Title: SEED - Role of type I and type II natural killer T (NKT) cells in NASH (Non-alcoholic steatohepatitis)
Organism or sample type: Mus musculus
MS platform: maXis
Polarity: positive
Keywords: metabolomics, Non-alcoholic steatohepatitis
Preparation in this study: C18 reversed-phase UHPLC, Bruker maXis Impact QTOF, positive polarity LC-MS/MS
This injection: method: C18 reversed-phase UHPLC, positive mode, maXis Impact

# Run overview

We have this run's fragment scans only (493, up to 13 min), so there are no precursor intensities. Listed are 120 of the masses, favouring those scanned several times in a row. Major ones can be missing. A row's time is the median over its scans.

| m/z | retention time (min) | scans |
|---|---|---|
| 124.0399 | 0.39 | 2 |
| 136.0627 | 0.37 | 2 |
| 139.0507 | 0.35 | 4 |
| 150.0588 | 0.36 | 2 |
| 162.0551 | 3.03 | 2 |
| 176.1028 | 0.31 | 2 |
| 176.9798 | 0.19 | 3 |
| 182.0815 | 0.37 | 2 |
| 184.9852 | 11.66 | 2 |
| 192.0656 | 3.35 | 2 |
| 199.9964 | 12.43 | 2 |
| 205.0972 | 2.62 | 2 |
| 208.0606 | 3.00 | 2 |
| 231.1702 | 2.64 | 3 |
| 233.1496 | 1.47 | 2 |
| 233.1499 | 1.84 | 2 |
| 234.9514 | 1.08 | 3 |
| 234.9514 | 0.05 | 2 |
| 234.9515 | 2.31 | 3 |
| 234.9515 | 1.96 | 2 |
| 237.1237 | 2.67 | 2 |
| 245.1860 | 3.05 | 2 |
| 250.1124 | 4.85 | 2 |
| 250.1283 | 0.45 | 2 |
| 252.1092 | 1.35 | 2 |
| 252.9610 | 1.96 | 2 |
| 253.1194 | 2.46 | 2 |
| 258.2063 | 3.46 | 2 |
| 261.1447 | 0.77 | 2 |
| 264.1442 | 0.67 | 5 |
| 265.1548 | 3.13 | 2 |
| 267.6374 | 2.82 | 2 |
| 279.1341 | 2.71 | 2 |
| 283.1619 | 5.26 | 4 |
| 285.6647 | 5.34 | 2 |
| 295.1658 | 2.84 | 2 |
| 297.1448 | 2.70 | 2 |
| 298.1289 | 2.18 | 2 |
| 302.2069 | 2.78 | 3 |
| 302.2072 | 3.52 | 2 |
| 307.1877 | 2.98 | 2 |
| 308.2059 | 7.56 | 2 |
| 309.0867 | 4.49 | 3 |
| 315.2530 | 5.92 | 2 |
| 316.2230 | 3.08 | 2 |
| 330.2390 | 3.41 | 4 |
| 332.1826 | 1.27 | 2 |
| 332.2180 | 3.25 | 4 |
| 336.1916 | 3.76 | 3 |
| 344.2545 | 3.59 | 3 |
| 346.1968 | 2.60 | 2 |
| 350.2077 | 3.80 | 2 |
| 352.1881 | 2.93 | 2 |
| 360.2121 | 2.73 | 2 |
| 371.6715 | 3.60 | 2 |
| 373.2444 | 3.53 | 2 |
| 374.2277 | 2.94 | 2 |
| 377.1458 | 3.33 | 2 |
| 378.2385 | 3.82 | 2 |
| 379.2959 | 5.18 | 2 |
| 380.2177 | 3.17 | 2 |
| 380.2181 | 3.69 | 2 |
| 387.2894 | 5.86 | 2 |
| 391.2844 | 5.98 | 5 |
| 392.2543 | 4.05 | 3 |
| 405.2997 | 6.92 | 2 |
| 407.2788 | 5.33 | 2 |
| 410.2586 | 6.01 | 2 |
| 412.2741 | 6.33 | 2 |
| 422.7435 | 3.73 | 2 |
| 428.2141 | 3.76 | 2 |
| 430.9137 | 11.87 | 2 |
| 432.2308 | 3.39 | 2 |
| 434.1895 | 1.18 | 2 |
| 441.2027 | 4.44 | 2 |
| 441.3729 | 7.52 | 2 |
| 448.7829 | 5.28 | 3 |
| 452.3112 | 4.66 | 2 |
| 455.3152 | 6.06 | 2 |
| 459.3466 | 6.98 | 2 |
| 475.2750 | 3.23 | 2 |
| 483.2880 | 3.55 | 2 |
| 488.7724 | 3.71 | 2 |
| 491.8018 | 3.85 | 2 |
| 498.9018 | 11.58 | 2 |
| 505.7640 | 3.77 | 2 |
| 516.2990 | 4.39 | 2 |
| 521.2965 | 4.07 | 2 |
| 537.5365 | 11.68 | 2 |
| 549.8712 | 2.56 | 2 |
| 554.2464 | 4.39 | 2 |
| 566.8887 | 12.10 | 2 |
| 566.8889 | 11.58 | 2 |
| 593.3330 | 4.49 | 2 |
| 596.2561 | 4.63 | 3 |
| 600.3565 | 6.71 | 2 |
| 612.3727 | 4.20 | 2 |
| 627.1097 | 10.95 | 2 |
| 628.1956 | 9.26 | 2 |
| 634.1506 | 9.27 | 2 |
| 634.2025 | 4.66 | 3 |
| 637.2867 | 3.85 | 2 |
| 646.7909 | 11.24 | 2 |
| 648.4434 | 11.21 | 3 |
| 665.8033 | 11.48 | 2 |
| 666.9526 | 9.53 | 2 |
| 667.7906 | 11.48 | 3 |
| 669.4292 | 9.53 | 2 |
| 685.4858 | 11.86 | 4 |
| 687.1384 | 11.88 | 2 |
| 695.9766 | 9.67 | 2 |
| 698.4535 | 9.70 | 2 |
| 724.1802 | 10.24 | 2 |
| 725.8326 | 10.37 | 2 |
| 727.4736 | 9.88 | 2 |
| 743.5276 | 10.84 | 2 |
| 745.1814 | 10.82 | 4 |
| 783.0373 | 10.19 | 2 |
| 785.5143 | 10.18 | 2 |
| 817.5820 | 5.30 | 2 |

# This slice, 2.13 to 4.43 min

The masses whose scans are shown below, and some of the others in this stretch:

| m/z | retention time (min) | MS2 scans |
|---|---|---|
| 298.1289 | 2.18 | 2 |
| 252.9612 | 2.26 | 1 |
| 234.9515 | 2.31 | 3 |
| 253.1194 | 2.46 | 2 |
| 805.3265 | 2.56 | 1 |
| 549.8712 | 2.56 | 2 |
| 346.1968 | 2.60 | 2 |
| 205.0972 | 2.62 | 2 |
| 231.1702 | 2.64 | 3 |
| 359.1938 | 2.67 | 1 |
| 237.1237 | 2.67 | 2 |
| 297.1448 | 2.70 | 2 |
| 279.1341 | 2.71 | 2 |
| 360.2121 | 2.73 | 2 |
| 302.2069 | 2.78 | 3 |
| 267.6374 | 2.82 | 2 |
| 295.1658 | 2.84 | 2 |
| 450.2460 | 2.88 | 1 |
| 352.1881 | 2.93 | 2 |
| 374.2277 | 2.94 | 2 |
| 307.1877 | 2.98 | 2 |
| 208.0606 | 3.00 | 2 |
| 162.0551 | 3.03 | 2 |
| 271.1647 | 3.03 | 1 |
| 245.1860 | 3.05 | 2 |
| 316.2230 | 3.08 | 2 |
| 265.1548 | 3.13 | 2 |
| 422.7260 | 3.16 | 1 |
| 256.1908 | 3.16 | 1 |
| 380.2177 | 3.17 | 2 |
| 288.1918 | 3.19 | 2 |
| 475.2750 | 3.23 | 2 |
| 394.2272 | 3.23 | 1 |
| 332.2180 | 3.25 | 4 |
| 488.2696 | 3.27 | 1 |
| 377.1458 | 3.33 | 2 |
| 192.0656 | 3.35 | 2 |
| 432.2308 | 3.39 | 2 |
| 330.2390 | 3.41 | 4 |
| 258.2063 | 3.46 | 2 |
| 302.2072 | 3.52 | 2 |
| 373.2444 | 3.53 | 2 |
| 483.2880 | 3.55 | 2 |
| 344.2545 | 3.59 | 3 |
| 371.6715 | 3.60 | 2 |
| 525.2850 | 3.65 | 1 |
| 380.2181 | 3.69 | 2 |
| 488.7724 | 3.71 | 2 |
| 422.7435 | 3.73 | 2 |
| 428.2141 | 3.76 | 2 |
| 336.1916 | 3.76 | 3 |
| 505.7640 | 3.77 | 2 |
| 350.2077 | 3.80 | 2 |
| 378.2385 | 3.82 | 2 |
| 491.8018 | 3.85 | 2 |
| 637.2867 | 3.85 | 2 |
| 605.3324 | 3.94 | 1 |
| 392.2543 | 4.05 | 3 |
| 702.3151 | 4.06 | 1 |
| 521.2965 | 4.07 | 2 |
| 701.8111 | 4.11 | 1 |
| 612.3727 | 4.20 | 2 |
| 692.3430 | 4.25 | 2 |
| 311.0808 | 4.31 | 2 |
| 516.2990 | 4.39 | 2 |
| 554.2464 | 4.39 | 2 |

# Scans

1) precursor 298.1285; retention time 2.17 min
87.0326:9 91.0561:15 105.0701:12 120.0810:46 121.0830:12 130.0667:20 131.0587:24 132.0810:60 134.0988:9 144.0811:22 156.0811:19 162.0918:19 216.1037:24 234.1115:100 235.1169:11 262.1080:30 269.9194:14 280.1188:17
C14H20NO6+; most likely C14H19NO6 as [M+H]+. No structure assigned. Confidence 0.98. Class: Carboxylic acids and derivatives.
Possible structures for C14H19NO6 [M+H]+ (probability): O=C(O)C(Cc1ccccc1)NCC1(O)OCC(O)C1O: 0.28 | O=CC(NC(Cc1ccccc1)C(=O)O)C(O)C(O)CO (in silico): 0.05 | O=C(O)C(Cc1ccccc1)N=CC(O)C(O)C(O)CO (in silico): 0.03 | none of these: 0.64
Annotated peaks: m/z 105.0701 C8H9+ | m/z 132.0810 C9H10N+ | m/z 144.0811 C10H10N+ | m/z 156.0811 C11H10N+ | m/z 162.0918 C10H12NO+ | m/z 262.1080 C14H16NO4+ (loss of 2 H2O) | m/z 280.1188 C14H18NO5+ (loss of H2O)

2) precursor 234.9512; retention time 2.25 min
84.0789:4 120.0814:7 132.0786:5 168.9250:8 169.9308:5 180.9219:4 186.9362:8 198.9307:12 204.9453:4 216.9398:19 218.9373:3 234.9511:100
Likely inorganic or metal-containing ion. Confidence 0.80.

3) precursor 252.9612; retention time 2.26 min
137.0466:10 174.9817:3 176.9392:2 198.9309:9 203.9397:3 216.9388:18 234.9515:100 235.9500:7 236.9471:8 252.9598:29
Likely inorganic or metal-containing ion. Confidence 0.80.

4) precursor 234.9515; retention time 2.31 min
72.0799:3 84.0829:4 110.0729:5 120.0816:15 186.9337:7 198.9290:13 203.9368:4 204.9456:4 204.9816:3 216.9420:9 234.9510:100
Likely inorganic or metal-containing ion. Confidence 0.80.

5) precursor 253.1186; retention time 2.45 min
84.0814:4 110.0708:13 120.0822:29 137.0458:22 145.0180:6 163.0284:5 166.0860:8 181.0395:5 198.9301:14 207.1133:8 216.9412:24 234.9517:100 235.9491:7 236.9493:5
Tentative composition C12H17N2O4+. A better scan would help confirm this. Much of the strong signal is not assigned to this ion.

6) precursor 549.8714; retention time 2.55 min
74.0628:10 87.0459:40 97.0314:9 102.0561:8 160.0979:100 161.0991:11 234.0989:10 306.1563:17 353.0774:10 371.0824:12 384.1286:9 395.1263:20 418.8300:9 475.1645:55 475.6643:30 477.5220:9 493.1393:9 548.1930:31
Not annotated.

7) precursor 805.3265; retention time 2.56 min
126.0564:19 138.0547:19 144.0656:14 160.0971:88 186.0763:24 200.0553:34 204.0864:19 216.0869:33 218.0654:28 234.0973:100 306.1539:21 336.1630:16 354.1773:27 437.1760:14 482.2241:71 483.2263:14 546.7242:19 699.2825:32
Low-mass fragments fit 160.0971 C7H14NO3+, 144.0656 C6H10NO3+.

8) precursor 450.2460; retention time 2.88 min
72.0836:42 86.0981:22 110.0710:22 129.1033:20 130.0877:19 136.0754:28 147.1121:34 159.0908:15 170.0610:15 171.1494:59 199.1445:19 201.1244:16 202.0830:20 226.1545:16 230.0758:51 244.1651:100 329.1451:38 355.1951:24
Low-mass fragments fit 171.1494 C9H19N2O+.

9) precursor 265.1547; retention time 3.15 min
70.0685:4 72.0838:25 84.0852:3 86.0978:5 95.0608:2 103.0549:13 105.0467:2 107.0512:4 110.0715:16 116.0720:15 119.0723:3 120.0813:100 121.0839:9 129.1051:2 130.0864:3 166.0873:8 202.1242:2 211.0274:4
Tentatively 2-(5-aminopentanoylamino)-3-phenylpropanoic acid, NCCCCC(=O)NC(Cc1ccccc1)C(=O)O (C14H20N2O3, [M+H]+). Confidence 0.69. Class: Carboxylic acids and derivatives. A better scan would help confirm this.
Possible structures for C14H20N2O3 [M+H]+ (probability): 2-(5-aminopentanoylamino)-3-phenylpropanoic acid, NCCCCC(=O)NC(Cc1ccccc1)C(=O)O: 0.69 | none of these: 0.31
Annotated peaks: m/z 103.0549 C8H7+ | m/z 166.0873 C9H12NO2+ (loss of C5H9NO)

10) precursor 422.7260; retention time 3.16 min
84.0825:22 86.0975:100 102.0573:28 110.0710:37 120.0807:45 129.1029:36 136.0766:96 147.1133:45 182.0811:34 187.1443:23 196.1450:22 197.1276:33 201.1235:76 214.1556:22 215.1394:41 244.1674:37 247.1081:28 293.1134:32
Low-mass fragments fit 147.1133 C6H15N2O2+, 136.0766 C8H10NO+, 129.1029 C6H13N2O+, 110.0710 C5H8N3+. Often a marker: 136.0766 (tyrosine immonium), 110.0710 (histidine immonium); isomers are possible.

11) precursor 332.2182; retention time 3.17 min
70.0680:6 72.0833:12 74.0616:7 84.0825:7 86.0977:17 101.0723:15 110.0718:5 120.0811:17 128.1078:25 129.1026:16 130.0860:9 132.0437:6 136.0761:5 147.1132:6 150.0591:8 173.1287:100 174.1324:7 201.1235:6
C15H30N3O5+; most likely C15H29N3O5 as [M+H]+. No structure assigned. Confidence 0.97.
Possible structures for C15H29N3O5 [M+H]+ (probability): Thr-Val-Ile, CCC(C)C(NC(=O)C(NC(=O)C(N)C(C)O)C(C)C)C(=O)O: 0.19 | Thr-Val-Leu, CC(C)CC(NC(=O)C(NC(=O)C(N)C(C)O)C(C)C)C(=O)O: 0.17 | none of these: 0.64
Annotated peaks: m/z 110.0718 C5H8N3+ | m/z 128.1078 C7H14NO+ | m/z 129.1026 C6H13N2O+ | m/z 130.0860 C6H12NO2+ | m/z 136.0761 C8H10NO+ | m/z 147.1132 C6H15N2O2+ | m/z 173.1287 C8H17N2O2+ | m/z 201.1235 C9H17N2O3+

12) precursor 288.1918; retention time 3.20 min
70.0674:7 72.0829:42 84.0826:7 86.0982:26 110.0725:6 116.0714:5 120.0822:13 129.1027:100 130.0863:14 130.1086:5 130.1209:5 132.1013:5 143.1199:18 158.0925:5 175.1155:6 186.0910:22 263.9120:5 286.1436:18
Ion formula C13H26N3O4+; adduct and structure open. A better scan would help confirm this.

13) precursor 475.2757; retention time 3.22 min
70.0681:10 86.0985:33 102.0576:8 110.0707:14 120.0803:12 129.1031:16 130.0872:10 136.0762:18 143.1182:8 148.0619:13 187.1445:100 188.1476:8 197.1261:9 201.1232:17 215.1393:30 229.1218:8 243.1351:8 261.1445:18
Low-mass fragments fit 148.0619 C6H6N5+, 143.1182 C7H15N2O+, 136.0762 C8H10NO+, 129.1031 C6H13N2O+. Often a marker: 136.0762 (tyrosine immonium); isomers are possible.

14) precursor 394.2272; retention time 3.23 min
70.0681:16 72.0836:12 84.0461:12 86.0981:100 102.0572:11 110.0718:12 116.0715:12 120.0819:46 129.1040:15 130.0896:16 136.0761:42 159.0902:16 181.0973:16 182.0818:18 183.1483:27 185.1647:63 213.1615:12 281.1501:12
Low-mass fragments fit 136.0761 C8H10NO+, 116.0715 C5H10NO2+, 110.0718 C5H8N3+. Often a marker: 136.0761 (tyrosine immonium); isomers are possible.

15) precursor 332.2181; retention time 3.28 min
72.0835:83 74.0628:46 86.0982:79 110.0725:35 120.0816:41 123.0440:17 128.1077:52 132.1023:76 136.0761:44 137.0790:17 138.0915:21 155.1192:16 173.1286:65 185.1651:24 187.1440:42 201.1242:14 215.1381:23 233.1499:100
[M+H]+ of C15H29N3O5; a weak lead is Ile-Thr-Val, CCC(C)C(N)C(=O)NC(C(=O)NC(C(=O)O)C(C)C)C(C)O or something close to it. Confidence 0.51. Class: Polypeptides.
Annotated peaks: m/z 123.0440 C7H7O2+ | m/z 128.1077 C7H14NO+ | m/z 132.1023 C6H14NO2+ | m/z 136.0761 C8H10NO+ | m/z 138.0915 C8H12NO+ | m/z 155.1192 C8H15N2O+ | m/z 173.1286 C8H17N2O2+ | m/z 185.1651 C10H21N2O+ | m/z 187.1440 C9H19N2O2+ | m/z 201.1242 C9H17N2O3+ | m/z 233.1499 C10H21N2O4+ (loss of C5H9NO)

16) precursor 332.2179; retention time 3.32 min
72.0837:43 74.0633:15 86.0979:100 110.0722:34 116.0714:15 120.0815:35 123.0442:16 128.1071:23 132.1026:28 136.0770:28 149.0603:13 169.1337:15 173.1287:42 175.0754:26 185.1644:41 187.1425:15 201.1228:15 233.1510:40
C15H30N3O5+; most likely C15H29N3O5 as [M+H]+. No structure assigned. Confidence 0.99.
Possible structures for C15H29N3O5 [M+H]+ (probability): Val-Thr-Ile, CCC(C)C(NC(=O)C(NC(=O)C(N)C(C)C)C(C)O)C(=O)O: 0.10 | Thr-Val-Leu, CC(C)CC(NC(=O)C(NC(=O)C(N)C(C)O)C(C)C)C(=O)O: 0.04 | Val-Thr-Leu, CC(C)CC(NC(=O)C(NC(=O)C(N)C(C)C)C(C)O)C(=O)O: 0.03 | none of these: 0.83
Annotated peaks: m/z 110.0722 C5H8N3+ | m/z 116.0714 C5H10NO2+ | m/z 123.0442 C7H7O2+ | m/z 128.1071 C7H14NO+ | m/z 132.1026 C6H14NO2+ | m/z 136.0770 C8H10NO+ | m/z 149.0603 C9H9O2+ | m/z 169.1337 C9H17N2O+ | m/z 173.1287 C8H17N2O2+ | m/z 175.0754 C11H11O2+ | m/z 185.1644 C10H21N2O+ | m/z 233.1510 C10H21N2O4+ (loss of C5H9NO)

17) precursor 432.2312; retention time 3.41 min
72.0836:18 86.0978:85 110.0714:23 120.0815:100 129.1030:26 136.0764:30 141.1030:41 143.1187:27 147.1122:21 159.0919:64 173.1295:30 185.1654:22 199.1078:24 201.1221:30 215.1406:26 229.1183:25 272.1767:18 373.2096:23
Low-mass fragments fit 173.1295 C8H17N2O2+, 159.0919 C10H11N2+, 143.1187 C7H15N2O+, 141.1030 C7H13N2O+, 136.0764 C8H10NO+, 129.1030 C6H13N2O+, 110.0714 C5H8N3+. Often a marker: 159.0919 (tryptophan immonium), 136.0764 (tyrosine immonium), 110.0714 (histidine immonium); isomers are possible.

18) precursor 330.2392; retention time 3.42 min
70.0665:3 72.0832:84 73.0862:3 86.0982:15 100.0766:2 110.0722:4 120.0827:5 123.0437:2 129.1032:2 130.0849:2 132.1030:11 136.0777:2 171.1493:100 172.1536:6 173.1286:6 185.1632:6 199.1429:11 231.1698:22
Ion formula C16H32N3O4+; adduct and structure open. A better scan would help confirm this.

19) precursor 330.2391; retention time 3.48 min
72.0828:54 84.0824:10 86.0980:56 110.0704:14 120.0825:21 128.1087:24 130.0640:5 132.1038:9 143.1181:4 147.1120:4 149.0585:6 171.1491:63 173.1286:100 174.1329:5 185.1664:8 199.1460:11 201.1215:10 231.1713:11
Ion formula C16H32N3O4+; adduct and structure open. A better scan would help confirm this.

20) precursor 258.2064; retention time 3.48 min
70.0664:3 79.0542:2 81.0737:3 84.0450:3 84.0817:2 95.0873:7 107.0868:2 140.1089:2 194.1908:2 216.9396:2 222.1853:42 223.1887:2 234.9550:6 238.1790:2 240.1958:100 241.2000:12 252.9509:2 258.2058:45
C14H28NO3+; most likely C14H27NO3 as [M+H]+. No structure assigned. A better scan would help confirm this. Confidence 0.88.
Possible structures for C14H27NO3 [M+H]+ (probability): CC1NC(CCCCCCCC(=O)O)CCC1O: 0.11 | none of these: 0.89
Annotated peaks: m/z 222.1853 C14H24NO+ (loss of 2 H2O) | m/z 240.1958 C14H26NO2+ (loss of H2O) | m/z 258.2058 C14H28NO3+ (precursor)

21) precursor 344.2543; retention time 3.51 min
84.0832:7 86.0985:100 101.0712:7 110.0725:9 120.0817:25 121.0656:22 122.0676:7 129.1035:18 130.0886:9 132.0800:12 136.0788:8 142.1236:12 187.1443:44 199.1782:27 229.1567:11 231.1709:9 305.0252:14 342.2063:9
Ion formula C17H34N3O4+; adduct and structure open. A better scan would help confirm this.

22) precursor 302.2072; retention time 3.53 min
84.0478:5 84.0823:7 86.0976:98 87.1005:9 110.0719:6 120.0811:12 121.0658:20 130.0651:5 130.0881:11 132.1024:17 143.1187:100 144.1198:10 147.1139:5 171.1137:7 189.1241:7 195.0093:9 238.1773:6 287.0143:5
Tentative composition C14H28N3O4+. Confidence 0.88.
Annotated peaks: m/z 86.0976 C5H12N+ | m/z 110.0719 C5H8N3+ | m/z 121.0658 C8H9O+ | m/z 130.0651 C9H8N+ | m/z 132.1024 C6H14NO2+ | m/z 143.1187 C7H15N2O+ | m/z 147.1139 C6H15N2O2+ | m/z 171.1137 C8H15N2O2+ | m/z 189.1241 C8H17N2O3+ | m/z 238.1773 C9H24N3O4+ (loss of C5H4)

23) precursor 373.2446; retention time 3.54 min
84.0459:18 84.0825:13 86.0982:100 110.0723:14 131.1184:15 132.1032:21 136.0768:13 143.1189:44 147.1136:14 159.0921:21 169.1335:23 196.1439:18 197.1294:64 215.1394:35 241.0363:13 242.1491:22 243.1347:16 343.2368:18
C17H33N4O5+; most likely C17H32N4O5 as [M+H]+. No structure assigned. Confidence 0.85.
Annotated peaks: m/z 110.0723 C5H8N3+ | m/z 131.1184 C6H15N2O+ | m/z 132.1032 C6H14NO2+ | m/z 136.0768 C8H10NO+ | m/z 143.1189 C7H15N2O+ | m/z 147.1136 C6H15N2O2+ | m/z 159.0921 C10H11N2+ | m/z 169.1335 C9H17N2O+ | m/z 197.1294 C10H17N2O2+ | m/z 215.1394 C10H19N2O3+ | m/z 243.1347 C11H19N2O4+

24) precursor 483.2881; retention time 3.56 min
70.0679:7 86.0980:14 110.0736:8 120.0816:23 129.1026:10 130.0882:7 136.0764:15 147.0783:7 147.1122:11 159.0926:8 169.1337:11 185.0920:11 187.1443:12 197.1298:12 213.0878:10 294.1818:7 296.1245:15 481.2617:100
Low-mass fragments fit 169.1337 C9H17N2O+, 159.0926 C10H11N2+, 136.0764 C8H10NO+, 129.1026 C6H13N2O+. Often a marker: 136.0764 (tyrosine immonium); isomers are possible.

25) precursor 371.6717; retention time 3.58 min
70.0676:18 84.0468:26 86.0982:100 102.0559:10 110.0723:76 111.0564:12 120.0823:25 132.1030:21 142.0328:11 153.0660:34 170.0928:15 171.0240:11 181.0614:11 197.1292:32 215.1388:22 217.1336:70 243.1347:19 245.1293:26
Low-mass fragments fit 170.0928 C7H12N3O2+, 153.0660 C7H9N2O2+.

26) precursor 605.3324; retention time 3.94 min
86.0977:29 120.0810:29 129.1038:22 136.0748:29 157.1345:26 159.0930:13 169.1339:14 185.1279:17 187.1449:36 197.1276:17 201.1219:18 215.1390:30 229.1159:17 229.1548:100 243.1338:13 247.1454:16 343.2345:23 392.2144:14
Low-mass fragments fit 169.1339 C9H17N2O+, 157.1345 C8H17N2O+.

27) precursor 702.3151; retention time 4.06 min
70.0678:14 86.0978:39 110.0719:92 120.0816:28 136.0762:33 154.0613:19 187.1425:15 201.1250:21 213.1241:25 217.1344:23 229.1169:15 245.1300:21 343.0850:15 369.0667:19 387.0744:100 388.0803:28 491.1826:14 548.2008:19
Low-mass fragments fit 154.0613 C6H8N3O2+, 136.0762 C8H10NO+, 110.0719 C5H8N3+. Often a marker: 136.0762 (tyrosine immonium), 110.0719 (histidine immonium); isomers are possible.

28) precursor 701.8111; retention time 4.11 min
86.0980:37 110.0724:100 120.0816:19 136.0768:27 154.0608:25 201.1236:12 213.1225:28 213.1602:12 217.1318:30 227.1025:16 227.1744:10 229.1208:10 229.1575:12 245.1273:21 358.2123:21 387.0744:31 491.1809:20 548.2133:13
No confident match or formula.

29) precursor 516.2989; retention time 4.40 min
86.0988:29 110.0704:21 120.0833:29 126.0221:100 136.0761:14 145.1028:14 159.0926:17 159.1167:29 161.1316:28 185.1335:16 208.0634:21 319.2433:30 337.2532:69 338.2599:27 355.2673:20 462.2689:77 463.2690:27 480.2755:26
Likely taurohyocholic acid, CC(CCC(=O)NCCS(=O)(=O)O)C1CCC2C3C(O)C(O)C4CC(O)CCC4(C)C3CCC12C or a close isomer (C26H45NO7S, [M+H]+). Confidence 0.70. Class: Steroids and steroid derivatives.
Possible structures for C26H45NO7S [M+H]+ (probability): taurohyocholic acid, CC(CCC(=O)NCCS(=O)(=O)O)C1CCC2C3C(O)C(O)C4CC(O)CCC4(C)C3CCC12C: 0.29 | CC(CCC(=O)NCCS(=O)(=O)O)C1CCC2C3(O)CCC4CC(O)CCC4(C)C3CC(O)C12C: 0.12 | CC(CCC(=O)NCCS(=O)(=O)O)C1CCC2C3C(O)CC4CC(O)CCC4(C)C3(O)CCC12C: 0.04 | none of these: 0.55
Annotated peaks: m/z 126.0221 C2H8NO3S+ | m/z 136.0761 C8H10NO+ | m/z 159.1167 C12H15+ | m/z 185.1335 C14H17+ | m/z 208.0634 C7H14NO4S+ | m/z 319.2433 C24H31+ | m/z 337.2532 C24H33O+ | m/z 355.2673 C21H39O2S+ | m/z 462.2689 C26H40NO4S+ (loss of 3 H2O)

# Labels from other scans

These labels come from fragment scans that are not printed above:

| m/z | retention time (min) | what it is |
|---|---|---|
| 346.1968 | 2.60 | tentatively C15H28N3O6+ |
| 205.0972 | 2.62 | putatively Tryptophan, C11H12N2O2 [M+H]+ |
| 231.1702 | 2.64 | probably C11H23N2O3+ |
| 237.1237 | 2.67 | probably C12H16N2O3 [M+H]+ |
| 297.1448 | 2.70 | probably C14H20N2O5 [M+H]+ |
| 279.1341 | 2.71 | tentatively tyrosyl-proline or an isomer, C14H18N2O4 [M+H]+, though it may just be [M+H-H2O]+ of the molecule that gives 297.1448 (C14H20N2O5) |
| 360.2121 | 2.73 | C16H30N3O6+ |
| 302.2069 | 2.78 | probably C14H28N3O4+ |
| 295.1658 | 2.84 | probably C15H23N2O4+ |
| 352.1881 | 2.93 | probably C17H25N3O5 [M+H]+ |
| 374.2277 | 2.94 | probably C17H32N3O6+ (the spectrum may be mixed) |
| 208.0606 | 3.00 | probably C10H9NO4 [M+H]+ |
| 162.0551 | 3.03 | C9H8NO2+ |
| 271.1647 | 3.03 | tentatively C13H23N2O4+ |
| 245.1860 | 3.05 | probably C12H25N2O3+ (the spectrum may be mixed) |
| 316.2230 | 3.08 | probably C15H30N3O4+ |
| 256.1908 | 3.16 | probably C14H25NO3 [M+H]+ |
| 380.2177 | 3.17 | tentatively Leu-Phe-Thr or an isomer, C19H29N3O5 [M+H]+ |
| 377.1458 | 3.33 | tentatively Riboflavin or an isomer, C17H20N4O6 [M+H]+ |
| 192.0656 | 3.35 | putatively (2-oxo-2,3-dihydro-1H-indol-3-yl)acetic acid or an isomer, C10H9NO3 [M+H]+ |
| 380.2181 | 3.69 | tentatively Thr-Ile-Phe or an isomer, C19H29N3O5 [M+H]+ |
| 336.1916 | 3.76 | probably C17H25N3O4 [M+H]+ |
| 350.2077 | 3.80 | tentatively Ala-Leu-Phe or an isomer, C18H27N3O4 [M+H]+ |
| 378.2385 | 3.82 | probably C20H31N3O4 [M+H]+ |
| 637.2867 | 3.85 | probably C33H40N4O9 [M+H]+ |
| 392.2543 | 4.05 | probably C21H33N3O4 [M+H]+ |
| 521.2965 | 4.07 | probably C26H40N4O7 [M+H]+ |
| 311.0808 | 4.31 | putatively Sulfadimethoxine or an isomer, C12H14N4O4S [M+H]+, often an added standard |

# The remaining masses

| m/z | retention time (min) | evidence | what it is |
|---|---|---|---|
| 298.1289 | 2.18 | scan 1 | probably C14H19NO6 [M+H]+ |
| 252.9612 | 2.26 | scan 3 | probably an inorganic or metal-containing ion |
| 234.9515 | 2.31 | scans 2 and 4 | probably an inorganic or metal-containing ion |
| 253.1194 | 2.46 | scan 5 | tentatively C12H17N2O4+ (the spectrum may be mixed) |
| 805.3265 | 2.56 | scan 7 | no label |
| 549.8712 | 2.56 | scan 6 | no label |
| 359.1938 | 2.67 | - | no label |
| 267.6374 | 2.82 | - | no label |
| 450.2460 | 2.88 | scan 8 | no label |
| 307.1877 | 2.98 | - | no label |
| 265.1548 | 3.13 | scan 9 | tentatively 2-(5-aminopentanoylamino)-3-phenylpropanoic acid, C14H20N2O3 [M+H]+ |
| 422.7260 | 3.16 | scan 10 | no label |
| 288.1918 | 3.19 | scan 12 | probably C13H26N3O4+ |
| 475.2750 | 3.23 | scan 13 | no label |
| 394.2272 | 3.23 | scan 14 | no label |
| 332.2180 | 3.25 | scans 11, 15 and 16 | tentatively Ile-Thr-Val or an isomer, C15H29N3O5 [M+H]+ |
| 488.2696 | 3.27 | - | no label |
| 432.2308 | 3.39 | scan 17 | no label |
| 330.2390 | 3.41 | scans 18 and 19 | probably C16H32N3O4+ |
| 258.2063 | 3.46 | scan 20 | probably C14H27NO3 [M+H]+ |
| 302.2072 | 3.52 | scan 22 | tentatively C14H28N3O4+ |
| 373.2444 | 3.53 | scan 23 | probably C17H32N4O5 [M+H]+ |
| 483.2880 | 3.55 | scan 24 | no label |
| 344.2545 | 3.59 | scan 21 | probably C17H34N3O4+ |
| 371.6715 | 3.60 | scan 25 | no label |
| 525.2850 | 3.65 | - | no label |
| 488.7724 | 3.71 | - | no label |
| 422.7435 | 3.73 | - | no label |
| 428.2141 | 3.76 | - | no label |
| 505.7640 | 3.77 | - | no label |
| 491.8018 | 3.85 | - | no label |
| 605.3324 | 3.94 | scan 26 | no label |
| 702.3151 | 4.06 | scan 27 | no label |
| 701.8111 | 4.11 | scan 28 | no label |
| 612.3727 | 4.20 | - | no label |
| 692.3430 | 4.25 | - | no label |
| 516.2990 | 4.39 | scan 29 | likely taurohyocholic acid or an isomer, C26H45NO7S [M+H]+ |
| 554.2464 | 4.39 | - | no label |